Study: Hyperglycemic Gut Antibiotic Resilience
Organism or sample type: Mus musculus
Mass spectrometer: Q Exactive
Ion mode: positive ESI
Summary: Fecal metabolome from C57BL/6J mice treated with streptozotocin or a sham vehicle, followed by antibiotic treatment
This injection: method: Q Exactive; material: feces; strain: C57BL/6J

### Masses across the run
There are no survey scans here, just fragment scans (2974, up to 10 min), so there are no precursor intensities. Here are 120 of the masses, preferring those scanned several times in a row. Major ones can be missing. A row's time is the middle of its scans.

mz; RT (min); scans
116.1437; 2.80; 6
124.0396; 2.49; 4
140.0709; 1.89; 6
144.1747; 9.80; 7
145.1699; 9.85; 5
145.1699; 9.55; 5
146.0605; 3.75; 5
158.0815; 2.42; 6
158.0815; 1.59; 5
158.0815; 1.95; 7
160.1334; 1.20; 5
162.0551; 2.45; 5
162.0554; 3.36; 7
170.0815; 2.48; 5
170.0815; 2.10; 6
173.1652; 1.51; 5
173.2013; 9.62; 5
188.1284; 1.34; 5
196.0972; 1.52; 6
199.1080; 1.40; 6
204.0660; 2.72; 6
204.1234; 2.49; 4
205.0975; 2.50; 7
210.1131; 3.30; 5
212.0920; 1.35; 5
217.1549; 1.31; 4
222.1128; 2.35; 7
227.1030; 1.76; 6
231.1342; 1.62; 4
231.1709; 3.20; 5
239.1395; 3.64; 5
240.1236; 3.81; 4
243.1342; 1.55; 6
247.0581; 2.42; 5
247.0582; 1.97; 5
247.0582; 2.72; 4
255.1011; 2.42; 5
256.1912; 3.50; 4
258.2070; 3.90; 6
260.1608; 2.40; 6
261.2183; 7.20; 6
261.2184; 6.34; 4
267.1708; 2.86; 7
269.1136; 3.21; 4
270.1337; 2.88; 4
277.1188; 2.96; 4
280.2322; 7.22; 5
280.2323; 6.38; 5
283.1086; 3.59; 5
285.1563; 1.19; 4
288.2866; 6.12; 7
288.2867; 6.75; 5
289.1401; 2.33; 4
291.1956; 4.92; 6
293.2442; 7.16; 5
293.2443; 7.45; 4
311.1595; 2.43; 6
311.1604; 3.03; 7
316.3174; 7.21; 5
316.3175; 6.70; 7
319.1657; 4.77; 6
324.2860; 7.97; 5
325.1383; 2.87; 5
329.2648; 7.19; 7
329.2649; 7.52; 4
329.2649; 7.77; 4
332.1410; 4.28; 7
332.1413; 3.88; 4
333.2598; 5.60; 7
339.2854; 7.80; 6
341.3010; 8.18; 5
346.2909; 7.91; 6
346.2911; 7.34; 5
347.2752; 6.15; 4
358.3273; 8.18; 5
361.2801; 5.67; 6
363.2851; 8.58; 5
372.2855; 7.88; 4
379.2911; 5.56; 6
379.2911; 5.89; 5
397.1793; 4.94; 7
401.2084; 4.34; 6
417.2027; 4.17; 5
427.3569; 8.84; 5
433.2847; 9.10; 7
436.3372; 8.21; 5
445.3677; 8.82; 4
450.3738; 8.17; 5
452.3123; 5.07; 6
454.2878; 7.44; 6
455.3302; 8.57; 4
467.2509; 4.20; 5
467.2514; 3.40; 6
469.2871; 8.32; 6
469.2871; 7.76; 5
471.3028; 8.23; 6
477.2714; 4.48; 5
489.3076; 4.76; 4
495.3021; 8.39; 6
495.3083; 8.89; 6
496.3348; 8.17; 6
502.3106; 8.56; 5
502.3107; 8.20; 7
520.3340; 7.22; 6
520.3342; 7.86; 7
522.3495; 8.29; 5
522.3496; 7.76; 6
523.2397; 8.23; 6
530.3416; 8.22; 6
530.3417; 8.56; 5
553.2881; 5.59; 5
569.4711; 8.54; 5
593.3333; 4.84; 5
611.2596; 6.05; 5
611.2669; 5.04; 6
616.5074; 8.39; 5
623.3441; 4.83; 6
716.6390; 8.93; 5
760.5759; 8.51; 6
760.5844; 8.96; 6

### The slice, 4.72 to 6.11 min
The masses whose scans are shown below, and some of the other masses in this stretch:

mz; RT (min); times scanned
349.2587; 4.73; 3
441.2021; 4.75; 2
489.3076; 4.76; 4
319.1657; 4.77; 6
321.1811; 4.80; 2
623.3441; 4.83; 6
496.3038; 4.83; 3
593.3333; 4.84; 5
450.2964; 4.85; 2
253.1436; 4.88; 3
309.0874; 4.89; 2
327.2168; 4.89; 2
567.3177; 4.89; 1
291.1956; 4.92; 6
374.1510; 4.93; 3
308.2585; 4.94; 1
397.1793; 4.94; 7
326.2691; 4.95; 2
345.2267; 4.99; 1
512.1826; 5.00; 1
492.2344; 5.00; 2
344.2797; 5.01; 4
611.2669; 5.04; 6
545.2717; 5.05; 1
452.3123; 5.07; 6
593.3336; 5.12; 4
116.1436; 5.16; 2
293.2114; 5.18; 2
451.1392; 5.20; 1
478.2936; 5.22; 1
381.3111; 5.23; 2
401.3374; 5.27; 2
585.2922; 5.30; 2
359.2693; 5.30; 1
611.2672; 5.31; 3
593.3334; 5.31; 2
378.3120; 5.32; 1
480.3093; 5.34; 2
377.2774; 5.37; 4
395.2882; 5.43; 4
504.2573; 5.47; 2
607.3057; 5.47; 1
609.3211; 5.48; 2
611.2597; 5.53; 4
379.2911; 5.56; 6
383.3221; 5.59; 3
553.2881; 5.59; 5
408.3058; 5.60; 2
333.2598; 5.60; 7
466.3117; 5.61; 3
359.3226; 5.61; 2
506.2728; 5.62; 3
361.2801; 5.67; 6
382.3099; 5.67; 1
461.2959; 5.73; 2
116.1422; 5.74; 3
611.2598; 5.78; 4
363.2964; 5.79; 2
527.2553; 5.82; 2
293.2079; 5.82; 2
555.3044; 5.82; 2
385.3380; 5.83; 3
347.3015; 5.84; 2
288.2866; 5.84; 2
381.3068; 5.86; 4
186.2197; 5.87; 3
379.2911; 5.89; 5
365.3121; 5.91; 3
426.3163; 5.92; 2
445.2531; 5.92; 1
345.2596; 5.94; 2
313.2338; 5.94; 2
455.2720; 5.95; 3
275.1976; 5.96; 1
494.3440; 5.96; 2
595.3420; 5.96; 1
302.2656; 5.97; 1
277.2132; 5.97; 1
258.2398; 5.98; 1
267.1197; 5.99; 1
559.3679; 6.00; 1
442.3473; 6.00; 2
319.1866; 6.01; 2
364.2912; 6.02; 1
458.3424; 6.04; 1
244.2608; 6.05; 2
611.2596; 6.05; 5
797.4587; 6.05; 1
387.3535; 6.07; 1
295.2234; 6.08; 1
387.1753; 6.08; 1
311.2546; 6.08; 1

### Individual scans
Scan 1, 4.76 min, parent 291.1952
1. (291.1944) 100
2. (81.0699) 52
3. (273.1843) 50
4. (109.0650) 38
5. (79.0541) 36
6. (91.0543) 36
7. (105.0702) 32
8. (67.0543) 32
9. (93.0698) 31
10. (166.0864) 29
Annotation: Composition C18H27O3+; not identified further.
Assigned peaks: m/z 291.1944 precursor; m/z 273.1843 C18H25O2+ loss of H2O; m/z 109.0650 C7H9O+ loss of C11H18O2; m/z 105.0702 C8H9+ loss of C10H18O3; m/z 93.0698 C7H9+ loss of C11H18O3; m/z 91.0543 C7H7+; m/z 81.0699 C6H9+; m/z 79.0541 C6H7+; m/z 67.0543 C5H7+

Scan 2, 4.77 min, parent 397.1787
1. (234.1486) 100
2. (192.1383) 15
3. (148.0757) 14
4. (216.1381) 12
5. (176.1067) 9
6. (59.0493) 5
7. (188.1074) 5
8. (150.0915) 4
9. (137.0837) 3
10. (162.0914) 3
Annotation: Tentative composition C19H29N2O5S+.
Assigned peaks: m/z 234.1486 C14H20NO2+ loss of C5H9NO3S; m/z 216.1381 C14H18NO+ loss of C5H11NO4S; m/z 192.1383 C12H18NO+; m/z 188.1074 C12H14NO+; m/z 176.1067 C11H14NO+; m/z 148.0757 C9H10NO+; m/z 59.0493 C3H7O+

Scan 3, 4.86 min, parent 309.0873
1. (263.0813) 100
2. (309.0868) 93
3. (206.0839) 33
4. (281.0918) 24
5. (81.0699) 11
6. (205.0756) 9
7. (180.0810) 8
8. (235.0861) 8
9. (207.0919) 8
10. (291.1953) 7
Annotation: Likely Flazin, O=C(O)c1cc2c([nH]c3ccccc32)c(-c2ccc(CO)o2)n1 (C17H12N2O4, [M+H]+). Class: Harmala alkaloids.
Ranked candidates for C17H12N2O4 [M+H]+: Flazin, O=C(O)c1cc2c([nH]c3ccccc32)c(-c2ccc(CO)o2)n1, p=0.71; other, p=0.29
Assigned peaks: m/z 309.0868 precursor; m/z 281.0918 C16H13N2O3+ loss of CO; m/z 263.0813 C16H11N2O2+ loss of CH2O2; m/z 235.0861 C15H11N2O+ loss of C2H2O3; m/z 207.0919 C14H11N2+ loss of C3H2O4; m/z 206.0839 C14H10N2+•; m/z 205.0756 C14H9N2+ loss of C3H4O4; m/z 180.0810 C13H10N+ loss of C4H3NO4

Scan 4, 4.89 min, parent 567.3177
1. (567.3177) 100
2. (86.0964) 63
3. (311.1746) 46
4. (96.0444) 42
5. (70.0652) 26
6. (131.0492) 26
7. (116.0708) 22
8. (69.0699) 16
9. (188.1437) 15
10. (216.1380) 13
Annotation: Fragments with one fitting formula: 116.0708 C5H10NO2+, 96.0444 C5H6NO+, 86.0964 C5H12N+, 70.0652 C4H8N+, 69.0699 C5H9+. Tentative formulas, best first: C31H43N4O6+, score 0.09.

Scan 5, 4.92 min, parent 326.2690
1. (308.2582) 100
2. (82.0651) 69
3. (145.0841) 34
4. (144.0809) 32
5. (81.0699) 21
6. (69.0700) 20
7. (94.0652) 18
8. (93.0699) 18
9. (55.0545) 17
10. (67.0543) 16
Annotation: A weak lead: SPB 19:3;O3, C19H35NO3, [M+H]+.
Assigned peaks: m/z 308.2582 C19H34NO2+ loss of H2O; m/z 144.0809 C10H10N+; m/z 94.0652 C6H8N+; m/z 93.0699 C7H9+; m/z 82.0651 C5H8N+; m/z 81.0699 C6H9+; m/z 69.0700 C5H9+; m/z 67.0543 C5H7+; m/z 55.0545 C4H7+

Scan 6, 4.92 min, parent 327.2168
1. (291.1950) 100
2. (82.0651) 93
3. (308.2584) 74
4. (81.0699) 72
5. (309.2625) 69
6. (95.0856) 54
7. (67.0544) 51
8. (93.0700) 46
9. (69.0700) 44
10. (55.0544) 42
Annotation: Precursor loses 2 H2O to 291.1950. Fragments with one fitting formula: 95.0856 C7H11+, 93.0700 C7H9+, 82.0651 C5H8N+, 81.0699 C6H9+, 69.0700 C5H9+, 67.0544 C5H7+, 55.0544 C4H7+.

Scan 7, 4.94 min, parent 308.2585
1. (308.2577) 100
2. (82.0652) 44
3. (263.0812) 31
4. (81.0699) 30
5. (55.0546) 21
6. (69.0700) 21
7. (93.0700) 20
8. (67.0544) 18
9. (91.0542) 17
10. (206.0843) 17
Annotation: Elutes with scan 5, and together they fit one molecule, C19H35NO3, as [M+H]+ there and [M+H-H2O]+ here. That would make the ion C19H34NO2+.
Assigned peaks: m/z 308.2577 precursor; m/z 93.0700 C7H9+; m/z 91.0542 C7H7+; m/z 82.0652 C5H8N+; m/z 81.0699 C6H9+; m/z 69.0700 C5H9+; m/z 67.0544 C5H7+; m/z 55.0546 C4H7+

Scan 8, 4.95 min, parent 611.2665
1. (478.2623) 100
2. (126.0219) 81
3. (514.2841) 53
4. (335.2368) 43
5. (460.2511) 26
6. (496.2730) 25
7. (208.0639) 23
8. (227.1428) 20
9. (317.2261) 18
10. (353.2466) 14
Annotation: C26H47N2O10S2+; most likely C26H43NO10S2 as [M+NH4]+. No structure assigned.
Ranked candidates for C26H43NO10S2 [M+NH4]+: CC(CCC(=O)NCCS(=O)(=O)O)C1CCC2C3C(=O)CC4CC(OS(=O)(=O)O)CCC4(C)C3CC(O)C12C (in silico), p=0.06; CC(CCC(=O)NCCS(=O)(=O)O)C1CCC2C3C(OS(=O)(=O)O)CC4CC(=O)CCC4(C)C3CC(O)C12C (in silico), p=0.04; other, p=0.90
Assigned peaks: m/z 514.2841 C26H44NO7S+ loss of H3NO3S; m/z 478.2623 C22H40NO10+ loss of C4H7NS2; m/z 460.2511 C23H40O7S+•; m/z 227.1428 C16H19O+; m/z 208.0639 C7H14NO4S+; m/z 126.0219 C2H8NO3S+

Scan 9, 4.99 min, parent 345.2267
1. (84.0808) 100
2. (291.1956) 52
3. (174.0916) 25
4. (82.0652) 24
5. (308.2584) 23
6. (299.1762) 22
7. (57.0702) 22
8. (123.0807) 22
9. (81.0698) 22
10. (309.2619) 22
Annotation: Precursor loses 3 H2O to 291.1956. Fragments with one fitting formula: 123.0807 C8H11O+, 84.0808 C5H10N+, 82.0652 C5H8N+, 81.0698 C6H9+, 57.0702 C4H9+.

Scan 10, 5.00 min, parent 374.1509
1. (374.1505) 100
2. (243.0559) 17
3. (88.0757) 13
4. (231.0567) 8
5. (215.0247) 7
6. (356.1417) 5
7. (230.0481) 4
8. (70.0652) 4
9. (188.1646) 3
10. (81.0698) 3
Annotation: [M+H]+ of C19H20FN3O4; best candidate, uncertain: N-acetylciprofloxacin, CC(=O)N1CCN(c2cc3c(cc2F)c(=O)c(C(=O)O)cn3C2CC2)CC1. Class: Quinolines and derivatives. A better scan would help confirm this.
Ranked candidates for C19H20FN3O4 [M+H]+: N-acetylciprofloxacin, CC(=O)N1CCN(c2cc3c(cc2F)c(=O)c(C(=O)O)cn3C2CC2)CC1, p=0.68; other, p=0.32
Assigned peaks: m/z 374.1505 precursor; m/z 356.1417 C19H19FN3O3+ loss of H2O; m/z 231.0567 C12H8FN2O2+ loss of C7H13NO2; m/z 230.0481 C12H7FN2O2+•; m/z 88.0757 C4H10NO+; m/z 81.0698 C6H9+; m/z 70.0652 C4H8N+

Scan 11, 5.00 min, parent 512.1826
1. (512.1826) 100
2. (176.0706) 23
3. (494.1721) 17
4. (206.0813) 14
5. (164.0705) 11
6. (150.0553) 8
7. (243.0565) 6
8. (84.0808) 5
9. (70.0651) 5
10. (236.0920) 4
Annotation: Precursor loses H2O to 494.1721. Fragments with one fitting formula: 84.0808 C5H10N+, 70.0651 C4H8N+.

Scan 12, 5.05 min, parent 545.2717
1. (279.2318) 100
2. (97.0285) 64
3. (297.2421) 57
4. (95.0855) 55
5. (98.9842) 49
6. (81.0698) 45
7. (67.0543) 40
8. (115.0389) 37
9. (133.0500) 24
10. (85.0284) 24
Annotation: Fragments with one fitting formula: 115.0389 C5H7O3+, 97.0285 C5H5O2+, 95.0855 C7H11+, 85.0284 C4H5O2+, 81.0698 C6H9+, 67.0543 C5H7+. Tentative formulas, best first: C25H41N2O11+, score 0.34.

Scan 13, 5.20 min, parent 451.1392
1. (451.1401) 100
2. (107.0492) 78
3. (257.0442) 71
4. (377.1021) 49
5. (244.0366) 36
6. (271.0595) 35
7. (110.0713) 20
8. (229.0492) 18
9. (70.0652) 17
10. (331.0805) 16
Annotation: Fragments with one fitting formula: 107.0492 C7H7O+, 70.0652 C4H8N+.

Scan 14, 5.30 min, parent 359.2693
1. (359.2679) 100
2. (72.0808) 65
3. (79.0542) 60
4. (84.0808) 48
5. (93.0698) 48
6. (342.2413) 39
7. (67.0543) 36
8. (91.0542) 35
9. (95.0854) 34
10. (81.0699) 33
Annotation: Tentative composition C22H35N2O2+. Another ion of the same compound would help confirm this.
Assigned peaks: m/z 359.2679 precursor; m/z 342.2413 C22H32NO2+ loss of NH3; m/z 95.0854 C7H11+; m/z 93.0698 C7H9+; m/z 91.0542 C7H7+; m/z 84.0808 C5H10N+; m/z 81.0699 C6H9+; m/z 79.0542 C6H7+; m/z 72.0808 C4H10N+; m/z 67.0543 C5H7+

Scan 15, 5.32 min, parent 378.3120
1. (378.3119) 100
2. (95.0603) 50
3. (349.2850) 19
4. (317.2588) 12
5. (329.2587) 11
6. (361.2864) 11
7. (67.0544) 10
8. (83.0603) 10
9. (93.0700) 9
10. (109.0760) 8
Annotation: Composition C22H40N3O2+; not identified further.
Assigned peaks: m/z 378.3119 precursor; m/z 361.2864 C22H37N2O2+ loss of NH3; m/z 349.2850 C21H37N2O2+ loss of CH3N; m/z 329.2587 C21H33N2O+; m/z 317.2588 C20H33N2O+ loss of C2H7NO; m/z 109.0760 C6H9N2+; m/z 95.0603 C5H7N2+; m/z 93.0700 C7H9+; m/z 83.0603 C4H7N2+; m/z 67.0544 C5H7+

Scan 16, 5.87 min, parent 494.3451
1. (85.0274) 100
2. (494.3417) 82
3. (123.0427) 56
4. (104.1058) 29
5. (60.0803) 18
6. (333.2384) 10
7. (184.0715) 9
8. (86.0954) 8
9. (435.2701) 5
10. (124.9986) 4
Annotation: CAR 21:4;O2, C28H47NO6, [M+H]+; acylcarnitine by its class-specific fragments.
Assigned peaks: m/z 494.3417 precursor; m/z 86.0954 C5H12N+; m/z 85.0274 C4H5O2+; m/z 60.0803 C3H10N+

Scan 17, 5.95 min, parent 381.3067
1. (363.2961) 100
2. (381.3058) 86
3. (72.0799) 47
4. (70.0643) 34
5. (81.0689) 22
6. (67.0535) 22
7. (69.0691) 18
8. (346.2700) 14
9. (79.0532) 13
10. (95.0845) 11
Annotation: Precursor loses H2O to 363.2961, H2O + NH3 to 346.2700. Fragments with one fitting formula: 72.0799 C4H10N+, 70.0643 C4H8N+, 69.0691 C5H9+, 67.0535 C5H7+.

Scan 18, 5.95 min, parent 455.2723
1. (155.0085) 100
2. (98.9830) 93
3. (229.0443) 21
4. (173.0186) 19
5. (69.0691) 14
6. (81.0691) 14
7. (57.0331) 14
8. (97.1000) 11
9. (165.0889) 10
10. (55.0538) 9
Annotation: Fragments with one fitting formula: 81.0691 C6H9+, 69.0691 C5H9+, 57.0331 C3H5O+, 55.0538 C4H7+.

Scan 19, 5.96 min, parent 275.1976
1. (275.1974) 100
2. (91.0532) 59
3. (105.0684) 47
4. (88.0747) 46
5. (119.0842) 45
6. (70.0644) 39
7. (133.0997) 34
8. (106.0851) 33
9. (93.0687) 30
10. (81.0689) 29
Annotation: Fragments with one fitting formula: 70.0644 C4H8N+.

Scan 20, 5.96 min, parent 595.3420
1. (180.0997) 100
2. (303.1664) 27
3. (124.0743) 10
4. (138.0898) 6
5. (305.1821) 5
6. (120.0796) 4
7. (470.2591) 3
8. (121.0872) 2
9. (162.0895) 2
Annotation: Tentative composition C33H45N4O6+. Class: Tetrapyrroles and derivatives. What was isolated is the M+2 isotope of that ion.

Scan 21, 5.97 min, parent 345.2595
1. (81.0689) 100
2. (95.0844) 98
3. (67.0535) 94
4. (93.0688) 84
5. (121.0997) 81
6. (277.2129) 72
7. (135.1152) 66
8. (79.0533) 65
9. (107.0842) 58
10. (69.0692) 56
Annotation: Fragments with one fitting formula: 79.0533 C6H7+, 69.0692 C5H9+, 67.0535 C5H7+.

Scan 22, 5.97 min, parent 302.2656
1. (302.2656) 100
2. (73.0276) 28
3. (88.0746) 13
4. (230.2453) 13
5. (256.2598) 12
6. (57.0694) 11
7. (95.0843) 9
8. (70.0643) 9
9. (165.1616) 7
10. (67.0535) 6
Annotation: Precursor loses CH2O2 to 256.2598. Fragments with one fitting formula: 73.0276 C3H5O2+, 70.0643 C4H8N+, 67.0535 C5H7+, 57.0694 C4H9+.

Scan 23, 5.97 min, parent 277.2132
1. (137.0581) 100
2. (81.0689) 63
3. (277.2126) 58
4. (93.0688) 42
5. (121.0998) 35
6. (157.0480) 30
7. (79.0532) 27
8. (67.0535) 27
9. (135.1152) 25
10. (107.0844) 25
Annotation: Fragments with one fitting formula: 67.0535 C5H7+.

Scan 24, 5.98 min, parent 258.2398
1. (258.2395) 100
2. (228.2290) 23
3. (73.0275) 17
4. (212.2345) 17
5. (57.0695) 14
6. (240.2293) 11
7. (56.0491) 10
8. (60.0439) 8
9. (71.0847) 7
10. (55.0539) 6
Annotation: Precursor loses H2O to 240.2293, CH2O to 228.2290, CH2O2 to 212.2345. Fragments with one fitting formula: 57.0695 C4H9+, 56.0491 C3H6N+, 55.0539 C4H7+.

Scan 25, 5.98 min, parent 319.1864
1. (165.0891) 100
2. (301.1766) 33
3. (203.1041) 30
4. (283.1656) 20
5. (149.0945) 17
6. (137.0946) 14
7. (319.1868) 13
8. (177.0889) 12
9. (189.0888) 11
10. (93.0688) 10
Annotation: Precursor loses H2O to 301.1766, 2 H2O to 283.1656.

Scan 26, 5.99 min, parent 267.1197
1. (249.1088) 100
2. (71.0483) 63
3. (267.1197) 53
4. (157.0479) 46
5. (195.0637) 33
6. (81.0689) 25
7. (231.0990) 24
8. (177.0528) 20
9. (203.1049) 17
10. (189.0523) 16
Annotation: Precursor loses H2O to 249.1088, 2 H2O to 231.0990. Tentative formulas, best first: C12H20NaO5+, score 0.40.

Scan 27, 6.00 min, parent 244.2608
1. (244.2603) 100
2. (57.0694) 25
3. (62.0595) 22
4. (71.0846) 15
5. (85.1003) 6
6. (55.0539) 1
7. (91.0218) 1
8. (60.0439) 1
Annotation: Fragments with one fitting formula: 85.1003 C6H13+, 71.0846 C5H11+.

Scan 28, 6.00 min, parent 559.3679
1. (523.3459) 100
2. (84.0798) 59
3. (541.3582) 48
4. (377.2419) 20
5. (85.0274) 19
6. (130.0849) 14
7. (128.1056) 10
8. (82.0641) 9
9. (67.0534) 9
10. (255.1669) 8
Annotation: Precursor loses H2O to 541.3582, 2 H2O to 523.3459. Fragments with one fitting formula: 67.0534 C5H7+.

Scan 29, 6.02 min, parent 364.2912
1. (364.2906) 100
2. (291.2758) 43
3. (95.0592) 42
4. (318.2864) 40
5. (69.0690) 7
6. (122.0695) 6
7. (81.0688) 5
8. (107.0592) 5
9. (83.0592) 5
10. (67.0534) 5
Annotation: Precursor loses CH2O2 to 318.2864. Fragments with one fitting formula: 69.0690 C5H9+, 67.0534 C5H7+.

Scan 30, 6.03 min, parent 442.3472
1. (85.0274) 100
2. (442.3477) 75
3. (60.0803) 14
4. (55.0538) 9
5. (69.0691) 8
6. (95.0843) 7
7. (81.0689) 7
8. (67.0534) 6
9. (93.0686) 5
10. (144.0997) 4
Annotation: Fragments with one fitting formula: 69.0691 C5H9+, 67.0534 C5H7+, 60.0803 C3H10N+, 55.0538 C4H7+.

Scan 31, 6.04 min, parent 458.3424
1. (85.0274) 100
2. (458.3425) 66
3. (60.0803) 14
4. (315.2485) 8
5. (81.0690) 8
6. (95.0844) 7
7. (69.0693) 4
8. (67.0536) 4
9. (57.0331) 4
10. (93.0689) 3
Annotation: Fragments with one fitting formula: 81.0690 C6H9+, 60.0803 C3H10N+.

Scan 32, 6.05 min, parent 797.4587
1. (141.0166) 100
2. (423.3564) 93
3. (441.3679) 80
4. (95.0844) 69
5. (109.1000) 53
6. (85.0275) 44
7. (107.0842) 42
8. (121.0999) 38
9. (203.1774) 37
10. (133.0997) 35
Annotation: Fragments with one fitting formula: 85.0275 C4H5O2+.

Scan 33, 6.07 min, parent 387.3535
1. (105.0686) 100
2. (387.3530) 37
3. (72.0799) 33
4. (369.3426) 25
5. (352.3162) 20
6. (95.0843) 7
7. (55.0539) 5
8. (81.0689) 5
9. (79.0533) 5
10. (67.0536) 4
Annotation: Precursor loses H2O to 369.3426, H2O + NH3 to 352.3162. Fragments with one fitting formula: 72.0799 C4H10N+, 55.0539 C4H7+.

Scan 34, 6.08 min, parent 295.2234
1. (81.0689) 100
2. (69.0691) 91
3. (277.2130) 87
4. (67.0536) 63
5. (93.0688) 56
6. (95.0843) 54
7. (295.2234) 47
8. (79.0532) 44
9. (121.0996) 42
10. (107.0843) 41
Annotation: Precursor loses H2O to 277.2130. Fragments with one fitting formula: 69.0691 C5H9+, 67.0536 C5H7+.

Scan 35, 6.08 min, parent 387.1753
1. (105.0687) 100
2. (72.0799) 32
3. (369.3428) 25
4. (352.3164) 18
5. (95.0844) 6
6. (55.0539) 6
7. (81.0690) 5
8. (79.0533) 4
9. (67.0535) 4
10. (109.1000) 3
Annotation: Fragments with one fitting formula: 72.0799 C4H10N+, 55.0539 C4H7+.

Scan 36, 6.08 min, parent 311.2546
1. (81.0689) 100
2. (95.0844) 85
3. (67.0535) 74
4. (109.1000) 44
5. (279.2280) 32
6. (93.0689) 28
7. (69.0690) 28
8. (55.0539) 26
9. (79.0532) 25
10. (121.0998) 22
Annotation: Precursor loses CH4O to 279.2280. Fragments with one fitting formula: 69.0690 C5H9+, 67.0535 C5H7+, 55.0539 C4H7+.

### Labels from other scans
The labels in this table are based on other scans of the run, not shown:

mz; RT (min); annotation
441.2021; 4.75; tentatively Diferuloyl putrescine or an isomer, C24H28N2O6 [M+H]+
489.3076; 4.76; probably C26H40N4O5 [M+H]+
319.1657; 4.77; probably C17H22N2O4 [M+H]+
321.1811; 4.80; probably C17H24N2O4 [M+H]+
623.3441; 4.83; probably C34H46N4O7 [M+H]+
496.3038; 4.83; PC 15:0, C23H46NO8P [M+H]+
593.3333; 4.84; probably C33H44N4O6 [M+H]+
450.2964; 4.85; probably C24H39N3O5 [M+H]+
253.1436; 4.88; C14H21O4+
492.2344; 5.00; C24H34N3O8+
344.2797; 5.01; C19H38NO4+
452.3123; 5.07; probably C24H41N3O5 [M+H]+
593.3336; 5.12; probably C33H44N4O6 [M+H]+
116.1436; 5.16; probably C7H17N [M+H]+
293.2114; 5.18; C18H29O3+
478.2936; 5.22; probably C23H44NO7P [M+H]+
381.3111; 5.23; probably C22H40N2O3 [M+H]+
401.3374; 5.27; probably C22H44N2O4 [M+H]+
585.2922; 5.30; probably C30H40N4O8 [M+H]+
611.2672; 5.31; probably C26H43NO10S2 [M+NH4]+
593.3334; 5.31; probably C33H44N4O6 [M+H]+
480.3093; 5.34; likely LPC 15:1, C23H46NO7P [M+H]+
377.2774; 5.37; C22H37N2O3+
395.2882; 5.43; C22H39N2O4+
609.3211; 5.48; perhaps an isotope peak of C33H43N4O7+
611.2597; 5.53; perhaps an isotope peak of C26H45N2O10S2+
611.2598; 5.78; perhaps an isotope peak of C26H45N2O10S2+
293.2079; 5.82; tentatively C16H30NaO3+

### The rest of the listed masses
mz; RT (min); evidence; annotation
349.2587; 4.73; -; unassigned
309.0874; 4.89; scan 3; likely Flazin, C17H12N2O4 [M+H]+
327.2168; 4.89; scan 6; unassigned
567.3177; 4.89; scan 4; unassigned
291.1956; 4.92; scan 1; C18H27O3+
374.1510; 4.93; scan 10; tentatively N-acetylciprofloxacin, C19H20FN3O4 [M+H]+
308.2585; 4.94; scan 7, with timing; probably [M+H-H2O]+ of the molecule that gives 326.2691 (tentatively SPB 19:3;O3)
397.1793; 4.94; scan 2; tentatively C19H29N2O5S+
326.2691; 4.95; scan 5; tentatively SPB 19:3;O3, C19H35NO3 [M+H]+
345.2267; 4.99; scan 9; unassigned
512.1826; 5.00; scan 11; unassigned
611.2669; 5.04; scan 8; probably C26H43NO10S2 [M+NH4]+
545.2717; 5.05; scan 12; unassigned
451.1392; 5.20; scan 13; unassigned
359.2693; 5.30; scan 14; tentatively C22H35N2O2+
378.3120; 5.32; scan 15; C22H40N3O2+
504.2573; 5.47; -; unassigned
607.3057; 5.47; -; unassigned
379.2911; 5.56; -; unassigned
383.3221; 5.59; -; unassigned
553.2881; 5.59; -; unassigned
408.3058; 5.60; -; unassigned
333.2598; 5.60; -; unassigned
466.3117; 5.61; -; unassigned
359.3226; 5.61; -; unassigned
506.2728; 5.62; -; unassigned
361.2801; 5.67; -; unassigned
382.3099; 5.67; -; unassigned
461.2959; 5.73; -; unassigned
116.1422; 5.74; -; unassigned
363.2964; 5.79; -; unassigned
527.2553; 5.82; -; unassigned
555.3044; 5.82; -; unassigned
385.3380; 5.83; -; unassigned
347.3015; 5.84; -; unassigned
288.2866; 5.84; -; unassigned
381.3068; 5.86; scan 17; unassigned
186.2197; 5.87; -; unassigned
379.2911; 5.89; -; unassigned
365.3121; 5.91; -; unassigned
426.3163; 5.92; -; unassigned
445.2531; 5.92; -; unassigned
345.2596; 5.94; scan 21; unassigned
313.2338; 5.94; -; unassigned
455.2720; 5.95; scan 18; unassigned
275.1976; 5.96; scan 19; unassigned
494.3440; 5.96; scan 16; CAR 21:4;O2, C28H47NO6 [M+H]+
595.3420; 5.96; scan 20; perhaps an isotope peak of C33H45N4O6+
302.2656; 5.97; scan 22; unassigned
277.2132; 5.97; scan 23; unassigned
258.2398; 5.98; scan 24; unassigned
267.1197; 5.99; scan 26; unassigned
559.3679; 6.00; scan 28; unassigned
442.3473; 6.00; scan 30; unassigned
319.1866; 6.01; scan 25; unassigned
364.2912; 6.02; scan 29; unassigned
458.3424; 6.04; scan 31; unassigned
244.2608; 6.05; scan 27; unassigned
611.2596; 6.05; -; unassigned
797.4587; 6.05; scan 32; unassigned
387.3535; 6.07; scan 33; unassigned
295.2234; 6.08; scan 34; unassigned
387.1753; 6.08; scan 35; unassigned
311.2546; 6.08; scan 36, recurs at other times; unassigned (perhaps background, or a peak's tail)

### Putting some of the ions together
- At 4.95 min, 2 masses probably come from one molecule, tentatively SPB 19:3;O3 (C19H35NO3): 326.2691 [M+H]+ and 308.2585 [M+H-H2O]+.